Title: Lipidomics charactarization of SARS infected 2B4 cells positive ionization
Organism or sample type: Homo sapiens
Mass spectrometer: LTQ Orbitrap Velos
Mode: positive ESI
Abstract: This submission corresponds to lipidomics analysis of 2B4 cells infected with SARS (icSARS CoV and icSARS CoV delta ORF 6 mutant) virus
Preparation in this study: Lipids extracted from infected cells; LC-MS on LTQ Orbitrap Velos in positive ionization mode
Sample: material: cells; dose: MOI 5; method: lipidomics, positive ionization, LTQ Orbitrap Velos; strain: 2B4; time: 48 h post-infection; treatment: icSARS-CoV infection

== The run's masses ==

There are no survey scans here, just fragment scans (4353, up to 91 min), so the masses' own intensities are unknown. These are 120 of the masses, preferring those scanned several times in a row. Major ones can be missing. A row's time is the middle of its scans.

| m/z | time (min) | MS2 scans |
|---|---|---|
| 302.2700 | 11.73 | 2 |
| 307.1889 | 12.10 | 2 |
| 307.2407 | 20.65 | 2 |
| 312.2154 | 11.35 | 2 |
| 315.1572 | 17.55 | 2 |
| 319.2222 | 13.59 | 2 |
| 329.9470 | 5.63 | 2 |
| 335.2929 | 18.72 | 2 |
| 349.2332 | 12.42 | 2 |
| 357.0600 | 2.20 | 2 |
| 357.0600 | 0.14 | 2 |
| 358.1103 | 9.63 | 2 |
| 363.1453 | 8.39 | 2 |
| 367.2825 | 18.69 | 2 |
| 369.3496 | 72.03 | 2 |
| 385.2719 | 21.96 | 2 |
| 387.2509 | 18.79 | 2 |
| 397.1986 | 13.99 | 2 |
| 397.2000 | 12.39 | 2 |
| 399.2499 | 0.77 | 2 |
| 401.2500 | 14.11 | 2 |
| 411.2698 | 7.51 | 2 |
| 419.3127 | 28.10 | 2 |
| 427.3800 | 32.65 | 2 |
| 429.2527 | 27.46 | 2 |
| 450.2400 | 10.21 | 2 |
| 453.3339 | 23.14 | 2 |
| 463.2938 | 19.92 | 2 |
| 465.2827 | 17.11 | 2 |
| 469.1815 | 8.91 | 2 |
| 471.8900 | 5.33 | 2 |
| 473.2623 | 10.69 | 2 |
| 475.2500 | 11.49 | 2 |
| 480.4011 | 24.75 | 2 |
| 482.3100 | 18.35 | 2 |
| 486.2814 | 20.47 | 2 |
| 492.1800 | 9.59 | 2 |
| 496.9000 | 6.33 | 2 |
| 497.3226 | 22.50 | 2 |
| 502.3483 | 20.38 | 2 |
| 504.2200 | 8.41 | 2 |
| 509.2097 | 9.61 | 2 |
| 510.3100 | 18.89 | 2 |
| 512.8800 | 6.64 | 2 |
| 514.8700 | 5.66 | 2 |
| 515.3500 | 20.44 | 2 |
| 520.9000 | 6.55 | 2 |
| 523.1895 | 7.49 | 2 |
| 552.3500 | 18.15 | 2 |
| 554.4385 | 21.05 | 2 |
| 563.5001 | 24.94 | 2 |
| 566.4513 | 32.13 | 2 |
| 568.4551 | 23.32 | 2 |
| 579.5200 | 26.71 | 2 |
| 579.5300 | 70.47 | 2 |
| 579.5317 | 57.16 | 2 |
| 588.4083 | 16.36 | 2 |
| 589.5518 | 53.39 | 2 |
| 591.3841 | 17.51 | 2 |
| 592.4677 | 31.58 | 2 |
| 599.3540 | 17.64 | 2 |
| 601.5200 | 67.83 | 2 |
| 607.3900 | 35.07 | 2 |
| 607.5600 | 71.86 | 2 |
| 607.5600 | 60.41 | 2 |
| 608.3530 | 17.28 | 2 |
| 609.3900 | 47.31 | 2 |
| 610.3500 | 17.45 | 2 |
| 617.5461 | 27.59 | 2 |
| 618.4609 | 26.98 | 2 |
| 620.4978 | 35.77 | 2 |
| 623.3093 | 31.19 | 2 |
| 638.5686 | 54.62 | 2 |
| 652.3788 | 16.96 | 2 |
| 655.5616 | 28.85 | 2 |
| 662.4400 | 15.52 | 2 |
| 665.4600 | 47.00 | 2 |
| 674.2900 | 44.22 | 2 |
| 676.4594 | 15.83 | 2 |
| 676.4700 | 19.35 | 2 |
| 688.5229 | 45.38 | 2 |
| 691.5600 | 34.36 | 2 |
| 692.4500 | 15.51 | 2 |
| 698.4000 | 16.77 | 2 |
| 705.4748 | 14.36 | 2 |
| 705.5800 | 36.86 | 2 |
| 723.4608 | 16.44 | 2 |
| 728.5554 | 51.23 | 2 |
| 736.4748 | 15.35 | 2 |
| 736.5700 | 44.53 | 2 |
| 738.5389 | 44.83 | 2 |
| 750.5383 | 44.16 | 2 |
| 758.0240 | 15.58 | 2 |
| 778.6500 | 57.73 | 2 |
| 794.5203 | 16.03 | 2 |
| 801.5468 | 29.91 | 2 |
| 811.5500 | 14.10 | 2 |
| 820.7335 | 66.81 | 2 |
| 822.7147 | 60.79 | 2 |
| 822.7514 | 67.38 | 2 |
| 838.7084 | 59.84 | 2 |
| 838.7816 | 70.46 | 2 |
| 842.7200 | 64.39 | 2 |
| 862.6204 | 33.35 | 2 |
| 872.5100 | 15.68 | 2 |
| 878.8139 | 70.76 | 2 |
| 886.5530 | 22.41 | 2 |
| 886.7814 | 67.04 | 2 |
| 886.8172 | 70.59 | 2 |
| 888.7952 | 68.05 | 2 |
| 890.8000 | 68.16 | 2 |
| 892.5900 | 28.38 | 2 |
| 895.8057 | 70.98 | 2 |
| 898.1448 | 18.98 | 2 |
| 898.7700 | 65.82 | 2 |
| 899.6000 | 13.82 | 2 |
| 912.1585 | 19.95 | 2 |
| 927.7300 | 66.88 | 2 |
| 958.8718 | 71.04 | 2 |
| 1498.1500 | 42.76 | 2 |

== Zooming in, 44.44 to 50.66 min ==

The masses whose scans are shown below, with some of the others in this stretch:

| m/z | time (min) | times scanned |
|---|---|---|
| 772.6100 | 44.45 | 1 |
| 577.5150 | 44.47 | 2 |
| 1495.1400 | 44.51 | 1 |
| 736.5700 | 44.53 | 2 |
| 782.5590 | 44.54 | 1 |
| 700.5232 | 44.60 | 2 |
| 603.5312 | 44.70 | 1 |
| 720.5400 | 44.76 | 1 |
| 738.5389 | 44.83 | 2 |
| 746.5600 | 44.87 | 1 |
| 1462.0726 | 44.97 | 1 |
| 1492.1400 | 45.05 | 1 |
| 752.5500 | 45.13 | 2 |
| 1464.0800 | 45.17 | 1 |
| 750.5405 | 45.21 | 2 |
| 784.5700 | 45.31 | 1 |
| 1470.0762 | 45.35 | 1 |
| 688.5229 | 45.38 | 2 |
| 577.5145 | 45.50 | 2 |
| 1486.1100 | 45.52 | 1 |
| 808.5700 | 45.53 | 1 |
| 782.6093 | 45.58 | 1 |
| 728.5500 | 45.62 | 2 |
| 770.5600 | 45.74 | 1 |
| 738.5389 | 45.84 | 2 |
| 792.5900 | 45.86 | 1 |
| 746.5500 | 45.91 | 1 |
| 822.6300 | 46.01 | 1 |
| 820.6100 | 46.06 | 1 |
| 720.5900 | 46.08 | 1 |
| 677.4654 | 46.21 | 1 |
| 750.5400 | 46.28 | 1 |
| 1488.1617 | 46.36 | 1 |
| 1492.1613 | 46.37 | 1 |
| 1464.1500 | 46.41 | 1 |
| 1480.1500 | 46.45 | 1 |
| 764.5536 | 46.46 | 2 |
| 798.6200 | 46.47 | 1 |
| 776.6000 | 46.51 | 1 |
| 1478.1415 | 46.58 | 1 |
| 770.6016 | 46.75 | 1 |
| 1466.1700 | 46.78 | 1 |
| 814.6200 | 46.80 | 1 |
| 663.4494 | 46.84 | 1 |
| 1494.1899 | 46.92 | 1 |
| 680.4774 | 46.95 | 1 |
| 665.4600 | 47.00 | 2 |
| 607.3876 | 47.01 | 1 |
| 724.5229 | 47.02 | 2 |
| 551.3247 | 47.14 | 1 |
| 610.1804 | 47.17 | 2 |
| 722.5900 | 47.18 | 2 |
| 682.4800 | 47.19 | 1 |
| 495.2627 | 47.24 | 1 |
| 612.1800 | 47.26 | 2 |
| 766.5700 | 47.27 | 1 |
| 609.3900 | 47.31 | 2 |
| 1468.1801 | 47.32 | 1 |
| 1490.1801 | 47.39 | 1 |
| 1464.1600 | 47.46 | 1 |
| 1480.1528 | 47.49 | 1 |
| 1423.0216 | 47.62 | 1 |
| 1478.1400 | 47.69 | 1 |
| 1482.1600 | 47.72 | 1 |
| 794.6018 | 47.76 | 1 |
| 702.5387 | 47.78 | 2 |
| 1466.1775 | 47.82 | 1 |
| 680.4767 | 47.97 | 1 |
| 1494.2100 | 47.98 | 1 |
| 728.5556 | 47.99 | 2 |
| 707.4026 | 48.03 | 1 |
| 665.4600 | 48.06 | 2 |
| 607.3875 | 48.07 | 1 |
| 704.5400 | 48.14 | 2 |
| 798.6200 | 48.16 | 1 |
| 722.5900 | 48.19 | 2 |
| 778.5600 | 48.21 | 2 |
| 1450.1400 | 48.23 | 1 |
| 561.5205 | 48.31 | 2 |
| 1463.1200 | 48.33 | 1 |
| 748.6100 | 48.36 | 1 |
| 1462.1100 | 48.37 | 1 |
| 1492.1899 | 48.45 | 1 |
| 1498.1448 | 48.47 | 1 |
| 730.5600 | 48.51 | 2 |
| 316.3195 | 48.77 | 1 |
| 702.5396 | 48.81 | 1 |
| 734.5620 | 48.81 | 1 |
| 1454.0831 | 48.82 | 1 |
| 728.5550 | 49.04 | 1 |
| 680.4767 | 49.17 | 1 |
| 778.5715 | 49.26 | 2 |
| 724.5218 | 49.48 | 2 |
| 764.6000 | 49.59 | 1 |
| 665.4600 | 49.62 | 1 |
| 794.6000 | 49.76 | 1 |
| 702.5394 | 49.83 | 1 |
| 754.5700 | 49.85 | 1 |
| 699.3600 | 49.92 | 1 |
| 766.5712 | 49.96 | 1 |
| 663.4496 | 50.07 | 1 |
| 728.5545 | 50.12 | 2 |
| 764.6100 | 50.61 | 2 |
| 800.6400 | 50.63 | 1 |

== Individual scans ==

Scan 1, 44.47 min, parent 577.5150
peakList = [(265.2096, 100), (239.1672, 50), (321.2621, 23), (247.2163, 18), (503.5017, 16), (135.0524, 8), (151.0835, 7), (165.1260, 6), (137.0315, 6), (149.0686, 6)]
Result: Composition C37H69O4+; not identified further. A better scan would help confirm this. Some main peaks are unassigned, so the spectrum may be mixed.

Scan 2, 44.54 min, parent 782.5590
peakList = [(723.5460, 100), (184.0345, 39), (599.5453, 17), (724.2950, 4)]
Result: Tentative composition C42H82NNaO8P+. A better scan would help confirm this. Some main peaks are unassigned, so the spectrum may be mixed.

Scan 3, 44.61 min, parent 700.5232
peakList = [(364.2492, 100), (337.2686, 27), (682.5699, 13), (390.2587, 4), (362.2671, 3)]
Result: Composition C39H75NO7P+; not identified further. A better scan would help confirm this.

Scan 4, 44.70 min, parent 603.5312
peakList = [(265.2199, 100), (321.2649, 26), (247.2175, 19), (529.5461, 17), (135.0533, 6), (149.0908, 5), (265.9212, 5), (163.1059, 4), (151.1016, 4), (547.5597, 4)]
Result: Composition C39H71O4+; not identified further. A better scan would help confirm this. Some main peaks are unassigned, so the spectrum may be mixed.

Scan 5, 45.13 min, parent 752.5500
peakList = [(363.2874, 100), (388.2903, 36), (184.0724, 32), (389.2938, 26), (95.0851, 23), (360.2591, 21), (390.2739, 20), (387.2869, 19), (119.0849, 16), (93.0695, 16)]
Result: Fragments with one fitting formula: 119.0849 C9H11+, 95.0851 C7H11+, 93.0695 C7H9+.

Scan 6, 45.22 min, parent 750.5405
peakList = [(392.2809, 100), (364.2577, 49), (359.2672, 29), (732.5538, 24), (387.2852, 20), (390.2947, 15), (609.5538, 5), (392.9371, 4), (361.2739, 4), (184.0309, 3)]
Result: Tentative composition C43H77NO7P+.
Peak assignments:
- 364.2577 C22H36O4+•

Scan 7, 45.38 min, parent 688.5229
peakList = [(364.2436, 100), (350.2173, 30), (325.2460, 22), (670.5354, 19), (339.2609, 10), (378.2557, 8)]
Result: Composition C38H75NO7P+; not identified further. A better scan would help confirm this.

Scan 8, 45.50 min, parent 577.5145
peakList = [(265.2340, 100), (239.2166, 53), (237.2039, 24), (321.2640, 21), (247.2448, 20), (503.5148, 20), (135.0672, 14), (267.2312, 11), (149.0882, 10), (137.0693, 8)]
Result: Composition C37H69O4+; not identified further. A better scan would help confirm this.

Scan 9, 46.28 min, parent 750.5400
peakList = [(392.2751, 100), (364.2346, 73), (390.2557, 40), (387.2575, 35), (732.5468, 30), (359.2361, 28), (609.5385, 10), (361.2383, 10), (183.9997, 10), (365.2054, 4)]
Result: Tentative composition C43H77NO7P+. A better scan would help confirm this.

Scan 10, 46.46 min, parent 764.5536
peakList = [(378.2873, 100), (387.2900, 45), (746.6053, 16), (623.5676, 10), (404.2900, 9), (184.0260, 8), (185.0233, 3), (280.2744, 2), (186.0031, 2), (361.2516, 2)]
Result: Composition C44H79NO7P+; not identified further. Likely class: Glycerophospholipids. A better scan would help confirm this.
Peak assignments:
- 387.2900 C28H37N+•
- 404.2900 C21H43NO4P+

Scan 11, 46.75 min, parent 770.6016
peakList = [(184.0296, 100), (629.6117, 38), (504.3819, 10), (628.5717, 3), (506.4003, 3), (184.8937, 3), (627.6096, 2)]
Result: C44H85NO7P+; most likely C44H84NO7P as [M+H]+. No structure assigned.

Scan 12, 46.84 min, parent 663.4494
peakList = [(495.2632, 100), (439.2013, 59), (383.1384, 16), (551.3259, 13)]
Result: [M+H]+ of C42H63O4P; probably Tris(2,4-di-tert-butylphenyl)phosphate, CC(C)(C)c1ccc(OP(=O)(Oc2ccc(C(C)(C)C)cc2C(C)(C)C)Oc2ccc(C(C)(C)C)cc2C(C)(C)C)c(C(C)(C)C)c1 or a near isomer. Likely class: Organic phosphoric acids and derivatives.
Ranked candidates for C42H63O4P [M+H]+:
- 0.43 Tris(2,4-di-tert-butylphenyl)phosphate, CC(C)(C)c1ccc(OP(=O)(Oc2ccc(C(C)(C)C)cc2C(C)(C)C)Oc2ccc(C(C)(C)C)cc2C(C)(C)C)c(C(C)(C)C)c1
- 0.03 tris(3,5-ditert-butylphenyl) phosphate, CC(C)(C)c1cc(OP(=O)(Oc2cc(C(C)(C)C)cc(C(C)(C)C)c2)Oc2cc(C(C)(C)C)cc(C(C)(C)C)c2)cc(C(C)(C)C)c1
- 0.54 none of these
Peak assignments:
- 383.1384 C22H24O4P+
- 439.2013 C26H32O4P+
- 495.2632 C30H40O4P+ (C12H24 lost)
- 551.3259 C34H48O4P+ (C8H16 lost)

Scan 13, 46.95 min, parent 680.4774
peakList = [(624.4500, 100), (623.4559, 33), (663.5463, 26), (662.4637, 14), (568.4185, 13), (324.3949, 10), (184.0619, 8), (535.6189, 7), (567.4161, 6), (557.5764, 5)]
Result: Tentative composition C42H67NO4P+. Another ion of the same compound would help confirm this.
Peak assignments:
- 623.4559 C40H64O3P+ (C2H3NO lost)
- 624.4500 C39H63NO3P+ (C3H4O lost)
- 662.4637 C42H65NO3P+ (H2O lost)

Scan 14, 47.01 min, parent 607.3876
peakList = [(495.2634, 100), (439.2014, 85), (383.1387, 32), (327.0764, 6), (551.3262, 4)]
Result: C38H56O4P+; most likely C38H55O4P as [M+H]+. No structure assigned.
Ranked candidates for C38H55O4P [M+H]+:
- 0.16 CC(C)(C)c1ccc(OP(=O)(Oc2ccc(C(C)(C)C)cc2C(C)(C)C)Oc2ccc(C(C)(C)C)cc2C(C)(C)C)cc1 (in silico)
- 0.04 (2-tert-butylphenyl) bis(2,4-ditert-butylphenyl) phosphate, CC(C)(C)c1ccc(OP(=O)(Oc2ccccc2C(C)(C)C)Oc2ccc(C(C)(C)C)cc2C(C)(C)C)c(C(C)(C)C)c1
- 0.80 none of these
Peak assignments:
- 327.0764 C18H16O4P+
- 383.1387 C22H24O4P+
- 439.2014 C26H32O4P+ (C12H24 lost)
- 495.2634 C30H40O4P+ (C8H16 lost)
- 551.3262 C34H48O4P+ (C4H8 lost)

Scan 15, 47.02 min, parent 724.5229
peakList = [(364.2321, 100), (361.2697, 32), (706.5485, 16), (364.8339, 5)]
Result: Composition C41H75NO7P+; not identified further. A better scan would help confirm this.

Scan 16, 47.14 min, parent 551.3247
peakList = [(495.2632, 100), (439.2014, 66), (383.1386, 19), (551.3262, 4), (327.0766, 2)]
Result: C34H48O4P+; most likely C34H47O4P as [M+H]+. No structure assigned.
Ranked candidates for C34H47O4P [M+H]+:
- 0.16 bis(2,4-ditert-butylphenyl) phenyl phosphate, CC(C)(C)c1ccc(OP(=O)(Oc2ccccc2)Oc2ccc(C(C)(C)C)cc2C(C)(C)C)c(C(C)(C)C)c1
- 0.03 CC(C)(C)c1ccc(OP(=O)(Oc2ccc(C(C)(C)C)cc2)Oc2ccc(C(C)(C)C)cc2C(C)(C)C)cc1 (in silico)
- 0.81 none of these
Peak assignments:
- 383.1386 C22H24O4P+ (C12H24 lost)
- 439.2014 C26H32O4P+ (C8H16 lost)
- 495.2632 C30H40O4P+ (C4H8 lost)
- 551.3262 C34H48O4P+ (precursor)

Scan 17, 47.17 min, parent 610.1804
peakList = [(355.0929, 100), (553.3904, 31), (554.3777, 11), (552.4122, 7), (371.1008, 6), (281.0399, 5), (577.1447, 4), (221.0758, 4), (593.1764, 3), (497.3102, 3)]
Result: Reads as siloxane background ion. A better scan would help confirm this.

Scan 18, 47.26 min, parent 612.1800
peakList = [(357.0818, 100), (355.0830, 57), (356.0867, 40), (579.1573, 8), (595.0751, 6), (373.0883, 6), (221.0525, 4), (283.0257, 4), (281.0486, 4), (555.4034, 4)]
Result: Reads as siloxane background ion. A better scan would help confirm this.

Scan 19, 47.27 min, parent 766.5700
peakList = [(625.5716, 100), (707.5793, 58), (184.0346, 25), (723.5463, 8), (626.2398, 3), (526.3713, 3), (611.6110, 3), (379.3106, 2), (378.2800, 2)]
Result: Tentative composition C44H81NO7P+.

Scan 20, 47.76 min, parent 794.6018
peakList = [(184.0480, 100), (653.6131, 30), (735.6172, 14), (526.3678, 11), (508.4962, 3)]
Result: Tentative composition C46H85NO7P+. A better scan would help confirm this.

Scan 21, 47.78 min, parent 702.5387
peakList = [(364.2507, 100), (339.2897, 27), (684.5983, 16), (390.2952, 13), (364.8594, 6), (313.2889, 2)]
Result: C39H77NO7P+; most likely C39H76NO7P as [M+H]+. No structure assigned.
Peak assignments:
- 339.2897 C24H37N+•

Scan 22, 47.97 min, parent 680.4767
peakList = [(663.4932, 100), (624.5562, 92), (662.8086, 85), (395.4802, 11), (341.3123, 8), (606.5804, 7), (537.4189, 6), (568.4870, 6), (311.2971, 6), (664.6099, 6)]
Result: Tentative composition C42H67NO4P+. Another ion of the same compound would help confirm this. Some main peaks are unassigned, so the spectrum may be mixed.

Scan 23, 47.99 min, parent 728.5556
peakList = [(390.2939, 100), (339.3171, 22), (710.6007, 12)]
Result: Tentative composition C41H79NO7P+.

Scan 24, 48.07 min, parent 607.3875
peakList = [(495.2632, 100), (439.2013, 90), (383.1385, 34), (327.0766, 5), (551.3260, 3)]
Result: C38H56O4P+; most likely C38H55O4P as [M+H]+. No structure assigned.
Ranked candidates for C38H55O4P [M+H]+:
- 0.16 CC(C)(C)c1ccc(OP(=O)(Oc2ccc(C(C)(C)C)cc2C(C)(C)C)Oc2ccc(C(C)(C)C)cc2C(C)(C)C)cc1 (in silico)
- 0.04 (2-tert-butylphenyl) bis(2,4-ditert-butylphenyl) phosphate, CC(C)(C)c1ccc(OP(=O)(Oc2ccccc2C(C)(C)C)Oc2ccc(C(C)(C)C)cc2C(C)(C)C)c(C(C)(C)C)c1
- 0.80 none of these
Peak assignments:
- 327.0766 C18H16O4P+
- 383.1385 C22H24O4P+
- 439.2013 C26H32O4P+ (C12H24 lost)
- 495.2632 C30H40O4P+ (C8H16 lost)

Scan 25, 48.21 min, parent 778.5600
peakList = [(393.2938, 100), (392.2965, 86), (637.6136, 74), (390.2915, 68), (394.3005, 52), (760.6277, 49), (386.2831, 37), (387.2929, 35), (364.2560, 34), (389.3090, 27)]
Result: Tentative composition C45H79NO7P+. What was isolated is the M+2 isotope of that ion.

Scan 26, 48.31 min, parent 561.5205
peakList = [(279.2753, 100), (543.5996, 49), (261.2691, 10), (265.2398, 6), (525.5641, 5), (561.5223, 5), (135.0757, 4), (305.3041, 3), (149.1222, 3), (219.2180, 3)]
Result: Tentative composition C37H69O3+. A better scan would help confirm this. Some main peaks are unassigned, so the spectrum may be mixed.

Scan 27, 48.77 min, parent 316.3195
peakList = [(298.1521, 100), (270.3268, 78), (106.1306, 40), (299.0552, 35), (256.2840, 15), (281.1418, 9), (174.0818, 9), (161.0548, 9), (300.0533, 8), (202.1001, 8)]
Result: Tentative composition C19H42NO2+.

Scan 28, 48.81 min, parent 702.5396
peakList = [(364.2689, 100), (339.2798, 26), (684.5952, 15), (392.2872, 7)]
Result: Tentative composition C39H77NO7P+.

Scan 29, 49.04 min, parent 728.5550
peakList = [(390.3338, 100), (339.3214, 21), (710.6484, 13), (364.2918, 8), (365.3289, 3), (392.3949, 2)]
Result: A weak lead: PE O-36:3, C41H78NO7P, [M+H]+. A better scan would help confirm this.
Peak assignments:
- 390.3338 C25H44NO2+

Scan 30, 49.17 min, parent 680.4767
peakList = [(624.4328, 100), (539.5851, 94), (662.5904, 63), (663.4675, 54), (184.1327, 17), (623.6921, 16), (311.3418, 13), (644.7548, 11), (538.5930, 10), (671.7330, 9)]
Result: Tentative composition C42H67NO4P+. Another ion of the same compound would help confirm this. Some main peaks are unassigned, so the spectrum may be mixed.

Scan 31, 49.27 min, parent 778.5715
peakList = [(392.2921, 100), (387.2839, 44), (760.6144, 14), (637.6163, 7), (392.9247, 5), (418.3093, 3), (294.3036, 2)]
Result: Tentative composition C45H81NO7P+. A better scan would help confirm this.

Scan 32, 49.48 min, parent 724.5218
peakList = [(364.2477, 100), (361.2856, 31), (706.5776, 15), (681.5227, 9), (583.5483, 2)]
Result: Composition C41H75NO7P+; not identified further. A better scan would help confirm this.
Peak assignments:
- 361.2856 C20H42O3P+
- 364.2477 C21H34NO4+

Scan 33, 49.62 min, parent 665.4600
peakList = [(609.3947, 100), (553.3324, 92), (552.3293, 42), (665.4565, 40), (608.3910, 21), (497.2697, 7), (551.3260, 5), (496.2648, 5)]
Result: Formula candidates: C38H65O9+ 0.22.

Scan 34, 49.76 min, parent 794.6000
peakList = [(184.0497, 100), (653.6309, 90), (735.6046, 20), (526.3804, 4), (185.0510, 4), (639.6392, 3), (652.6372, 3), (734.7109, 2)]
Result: Tentative composition C46H85NO7P+. A better scan would help confirm this.

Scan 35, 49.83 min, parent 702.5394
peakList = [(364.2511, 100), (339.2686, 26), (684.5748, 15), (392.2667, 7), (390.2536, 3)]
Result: Tentative composition C39H77NO7P+. A better scan would help confirm this.

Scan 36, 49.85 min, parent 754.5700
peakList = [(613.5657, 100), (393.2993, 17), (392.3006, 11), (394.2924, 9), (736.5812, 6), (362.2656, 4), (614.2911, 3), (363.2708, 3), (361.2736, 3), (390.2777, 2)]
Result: Formula candidates: C43H81NO7P+ 0.84. The first would be C43H80NO7P as [M+H]+. If C43H81NO7P+: fragments: 613.5657 C38H78O3P+, 394.2924 C23H40NO4+, 393.2993 C24H41O4+.

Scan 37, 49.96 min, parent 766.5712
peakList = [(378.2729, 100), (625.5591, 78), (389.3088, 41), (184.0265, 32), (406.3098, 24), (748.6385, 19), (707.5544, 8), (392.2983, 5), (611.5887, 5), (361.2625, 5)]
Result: Composition C44H81NO7P+; not identified further.

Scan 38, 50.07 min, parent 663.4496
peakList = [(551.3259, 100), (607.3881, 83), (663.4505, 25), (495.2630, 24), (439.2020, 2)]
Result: [M+H]+ of C42H63O4P; best candidate, uncertain: Tris(2,4-di-tert-butylphenyl)phosphate, CC(C)(C)c1ccc(OP(=O)(Oc2ccc(C(C)(C)C)cc2C(C)(C)C)Oc2ccc(C(C)(C)C)cc2C(C)(C)C)c(C(C)(C)C)c1. Likely class: Organic phosphoric acids and derivatives.
Ranked candidates for C42H63O4P [M+H]+:
- 0.50 Tris(2,4-di-tert-butylphenyl)phosphate, CC(C)(C)c1ccc(OP(=O)(Oc2ccc(C(C)(C)C)cc2C(C)(C)C)Oc2ccc(C(C)(C)C)cc2C(C)(C)C)c(C(C)(C)C)c1
- 0.50 none of these
Peak assignments:
- 495.2630 C30H40O4P+ (C12H24 lost)
- 551.3259 C34H48O4P+ (C8H16 lost)
- 607.3881 C38H56O4P+ (C4H8 lost)
- 663.4505 C42H64O4P+ (precursor)

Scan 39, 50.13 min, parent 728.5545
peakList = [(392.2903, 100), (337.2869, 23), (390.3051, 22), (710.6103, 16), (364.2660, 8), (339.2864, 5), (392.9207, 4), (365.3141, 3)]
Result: C41H79NO7P+; most likely C41H78NO7P as [M+H]+. No structure assigned. Likely class: Glycerophospholipids.
Peak assignments:
- 337.2869 C25H37+
- 339.2864 C21H39O3+
- 392.2903 C20H43NO4P+

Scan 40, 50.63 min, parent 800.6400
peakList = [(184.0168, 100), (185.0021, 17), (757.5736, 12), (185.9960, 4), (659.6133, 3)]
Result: Tentative composition C46H89NO7P+. What was isolated is the M+2 isotope of that ion.

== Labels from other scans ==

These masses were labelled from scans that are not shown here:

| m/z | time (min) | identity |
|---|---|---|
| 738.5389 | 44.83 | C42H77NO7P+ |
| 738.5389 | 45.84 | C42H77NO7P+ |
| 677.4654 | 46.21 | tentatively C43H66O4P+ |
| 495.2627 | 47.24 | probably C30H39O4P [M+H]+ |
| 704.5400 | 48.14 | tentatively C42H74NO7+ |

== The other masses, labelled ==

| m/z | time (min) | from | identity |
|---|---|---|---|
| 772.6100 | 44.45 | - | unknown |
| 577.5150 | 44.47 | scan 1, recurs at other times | probably C37H69O4+ (the spectrum may be mixed) (perhaps background, or a peak's tail) |
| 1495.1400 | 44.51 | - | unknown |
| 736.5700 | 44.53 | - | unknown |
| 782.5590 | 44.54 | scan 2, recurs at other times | tentatively C42H82NNaO8P+ (the spectrum may be mixed) (perhaps background, or a peak's tail) |
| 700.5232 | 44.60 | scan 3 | probably C39H75NO7P+ |
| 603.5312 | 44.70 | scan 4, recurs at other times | probably C39H71O4+ (the spectrum may be mixed) (perhaps background, or a peak's tail) |
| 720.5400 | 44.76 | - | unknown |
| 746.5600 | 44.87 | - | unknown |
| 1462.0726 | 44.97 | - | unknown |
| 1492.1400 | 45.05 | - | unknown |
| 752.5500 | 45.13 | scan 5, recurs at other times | unknown (perhaps background, or a peak's tail) |
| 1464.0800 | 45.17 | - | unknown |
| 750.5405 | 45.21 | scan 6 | tentatively C43H77NO7P+ |
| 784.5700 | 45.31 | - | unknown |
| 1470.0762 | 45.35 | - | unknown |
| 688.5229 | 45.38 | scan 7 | probably C38H75NO7P+ |
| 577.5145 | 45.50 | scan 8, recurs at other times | probably C37H69O4+ (perhaps background, or a peak's tail) |
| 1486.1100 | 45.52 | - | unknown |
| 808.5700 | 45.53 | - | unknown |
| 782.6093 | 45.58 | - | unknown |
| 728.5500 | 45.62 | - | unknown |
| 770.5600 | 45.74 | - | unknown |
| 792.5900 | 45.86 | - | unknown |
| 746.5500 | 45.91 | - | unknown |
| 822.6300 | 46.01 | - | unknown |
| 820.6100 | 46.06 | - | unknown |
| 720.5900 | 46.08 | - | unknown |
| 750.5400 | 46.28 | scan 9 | tentatively C43H77NO7P+ |
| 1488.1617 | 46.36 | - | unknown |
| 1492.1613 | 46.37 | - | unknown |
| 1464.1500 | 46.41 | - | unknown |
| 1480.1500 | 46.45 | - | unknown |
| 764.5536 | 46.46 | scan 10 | probably C44H79NO7P+ |
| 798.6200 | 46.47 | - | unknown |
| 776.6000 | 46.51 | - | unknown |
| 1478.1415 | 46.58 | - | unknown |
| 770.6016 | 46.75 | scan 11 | probably C44H84NO7P [M+H]+ |
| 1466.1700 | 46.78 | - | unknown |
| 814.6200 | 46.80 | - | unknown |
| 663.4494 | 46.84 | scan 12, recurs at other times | likely Tris(2,4-di-tert-butylphenyl)phosphate or an isomer, C42H63O4P [M+H]+, usually a lab contaminant (perhaps background, or a peak's tail) |
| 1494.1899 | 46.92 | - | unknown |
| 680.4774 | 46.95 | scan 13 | tentatively C42H67NO4P+ |
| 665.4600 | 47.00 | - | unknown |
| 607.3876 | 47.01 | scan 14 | probably C38H55O4P [M+H]+ |
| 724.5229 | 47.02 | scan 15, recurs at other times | probably C41H75NO7P+ (perhaps background, or a peak's tail) |
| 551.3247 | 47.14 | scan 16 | probably C34H47O4P [M+H]+ |
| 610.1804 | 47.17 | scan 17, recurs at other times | probably a siloxane background ion (perhaps background, or a peak's tail) |
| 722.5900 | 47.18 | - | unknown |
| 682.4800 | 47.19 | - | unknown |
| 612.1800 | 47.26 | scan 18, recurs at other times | probably a siloxane background ion (perhaps background, or a peak's tail) |
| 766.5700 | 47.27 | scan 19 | tentatively C44H81NO7P+ |
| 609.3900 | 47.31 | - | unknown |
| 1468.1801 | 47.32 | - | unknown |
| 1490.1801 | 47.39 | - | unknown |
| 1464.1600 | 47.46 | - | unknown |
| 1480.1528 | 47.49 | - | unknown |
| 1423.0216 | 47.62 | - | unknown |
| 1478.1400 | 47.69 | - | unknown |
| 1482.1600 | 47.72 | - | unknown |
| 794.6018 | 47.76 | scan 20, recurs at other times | tentatively C46H85NO7P+ (perhaps background, or a peak's tail) |
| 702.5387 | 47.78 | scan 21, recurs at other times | probably C39H76NO7P [M+H]+ (perhaps background, or a peak's tail) |
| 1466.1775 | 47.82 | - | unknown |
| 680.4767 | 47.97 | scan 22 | tentatively C42H67NO4P+ (the spectrum may be mixed) |
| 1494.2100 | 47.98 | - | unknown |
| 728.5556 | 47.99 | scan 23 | tentatively C41H79NO7P+ |
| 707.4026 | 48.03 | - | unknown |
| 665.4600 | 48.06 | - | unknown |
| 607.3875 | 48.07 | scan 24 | probably C38H55O4P [M+H]+ |
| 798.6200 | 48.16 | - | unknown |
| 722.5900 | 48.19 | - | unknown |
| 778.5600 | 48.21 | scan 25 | perhaps an isotope peak of C45H79NO7P+ |
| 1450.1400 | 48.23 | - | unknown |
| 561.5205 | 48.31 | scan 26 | tentatively C37H69O3+ (the spectrum may be mixed) |
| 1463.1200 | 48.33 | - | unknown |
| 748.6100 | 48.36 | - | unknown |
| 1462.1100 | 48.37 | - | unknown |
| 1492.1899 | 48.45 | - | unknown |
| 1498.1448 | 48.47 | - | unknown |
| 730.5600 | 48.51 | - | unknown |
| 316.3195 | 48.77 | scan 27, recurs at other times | tentatively C19H42NO2+ (perhaps background, or a peak's tail) |
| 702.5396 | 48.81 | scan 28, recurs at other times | tentatively C39H77NO7P+ (perhaps background, or a peak's tail) |
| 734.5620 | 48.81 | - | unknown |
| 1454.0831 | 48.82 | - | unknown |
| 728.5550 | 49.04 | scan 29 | tentatively PE O-36:3, C41H78NO7P [M+H]+ |
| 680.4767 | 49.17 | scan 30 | tentatively C42H67NO4P+ (the spectrum may be mixed) |
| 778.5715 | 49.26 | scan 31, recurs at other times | tentatively C45H81NO7P+ (perhaps background, or a peak's tail) |
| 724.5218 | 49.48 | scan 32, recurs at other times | probably C41H75NO7P+ (perhaps background, or a peak's tail) |
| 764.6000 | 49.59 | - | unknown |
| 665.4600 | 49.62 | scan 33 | unknown |
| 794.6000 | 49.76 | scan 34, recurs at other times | tentatively C46H85NO7P+ (perhaps background, or a peak's tail) |
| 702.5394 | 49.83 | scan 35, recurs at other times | tentatively C39H77NO7P+ (perhaps background, or a peak's tail) |
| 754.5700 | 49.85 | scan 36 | unknown |
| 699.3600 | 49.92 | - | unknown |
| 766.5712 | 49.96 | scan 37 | probably C44H81NO7P+ |
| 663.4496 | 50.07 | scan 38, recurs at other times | tentatively Tris(2,4-di-tert-butylphenyl)phosphate, C42H63O4P [M+H]+, usually a lab contaminant (perhaps background, or a peak's tail) |
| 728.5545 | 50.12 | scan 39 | probably C41H78NO7P [M+H]+ |
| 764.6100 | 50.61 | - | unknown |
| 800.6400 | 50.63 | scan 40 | perhaps an isotope peak of C46H89NO7P+ |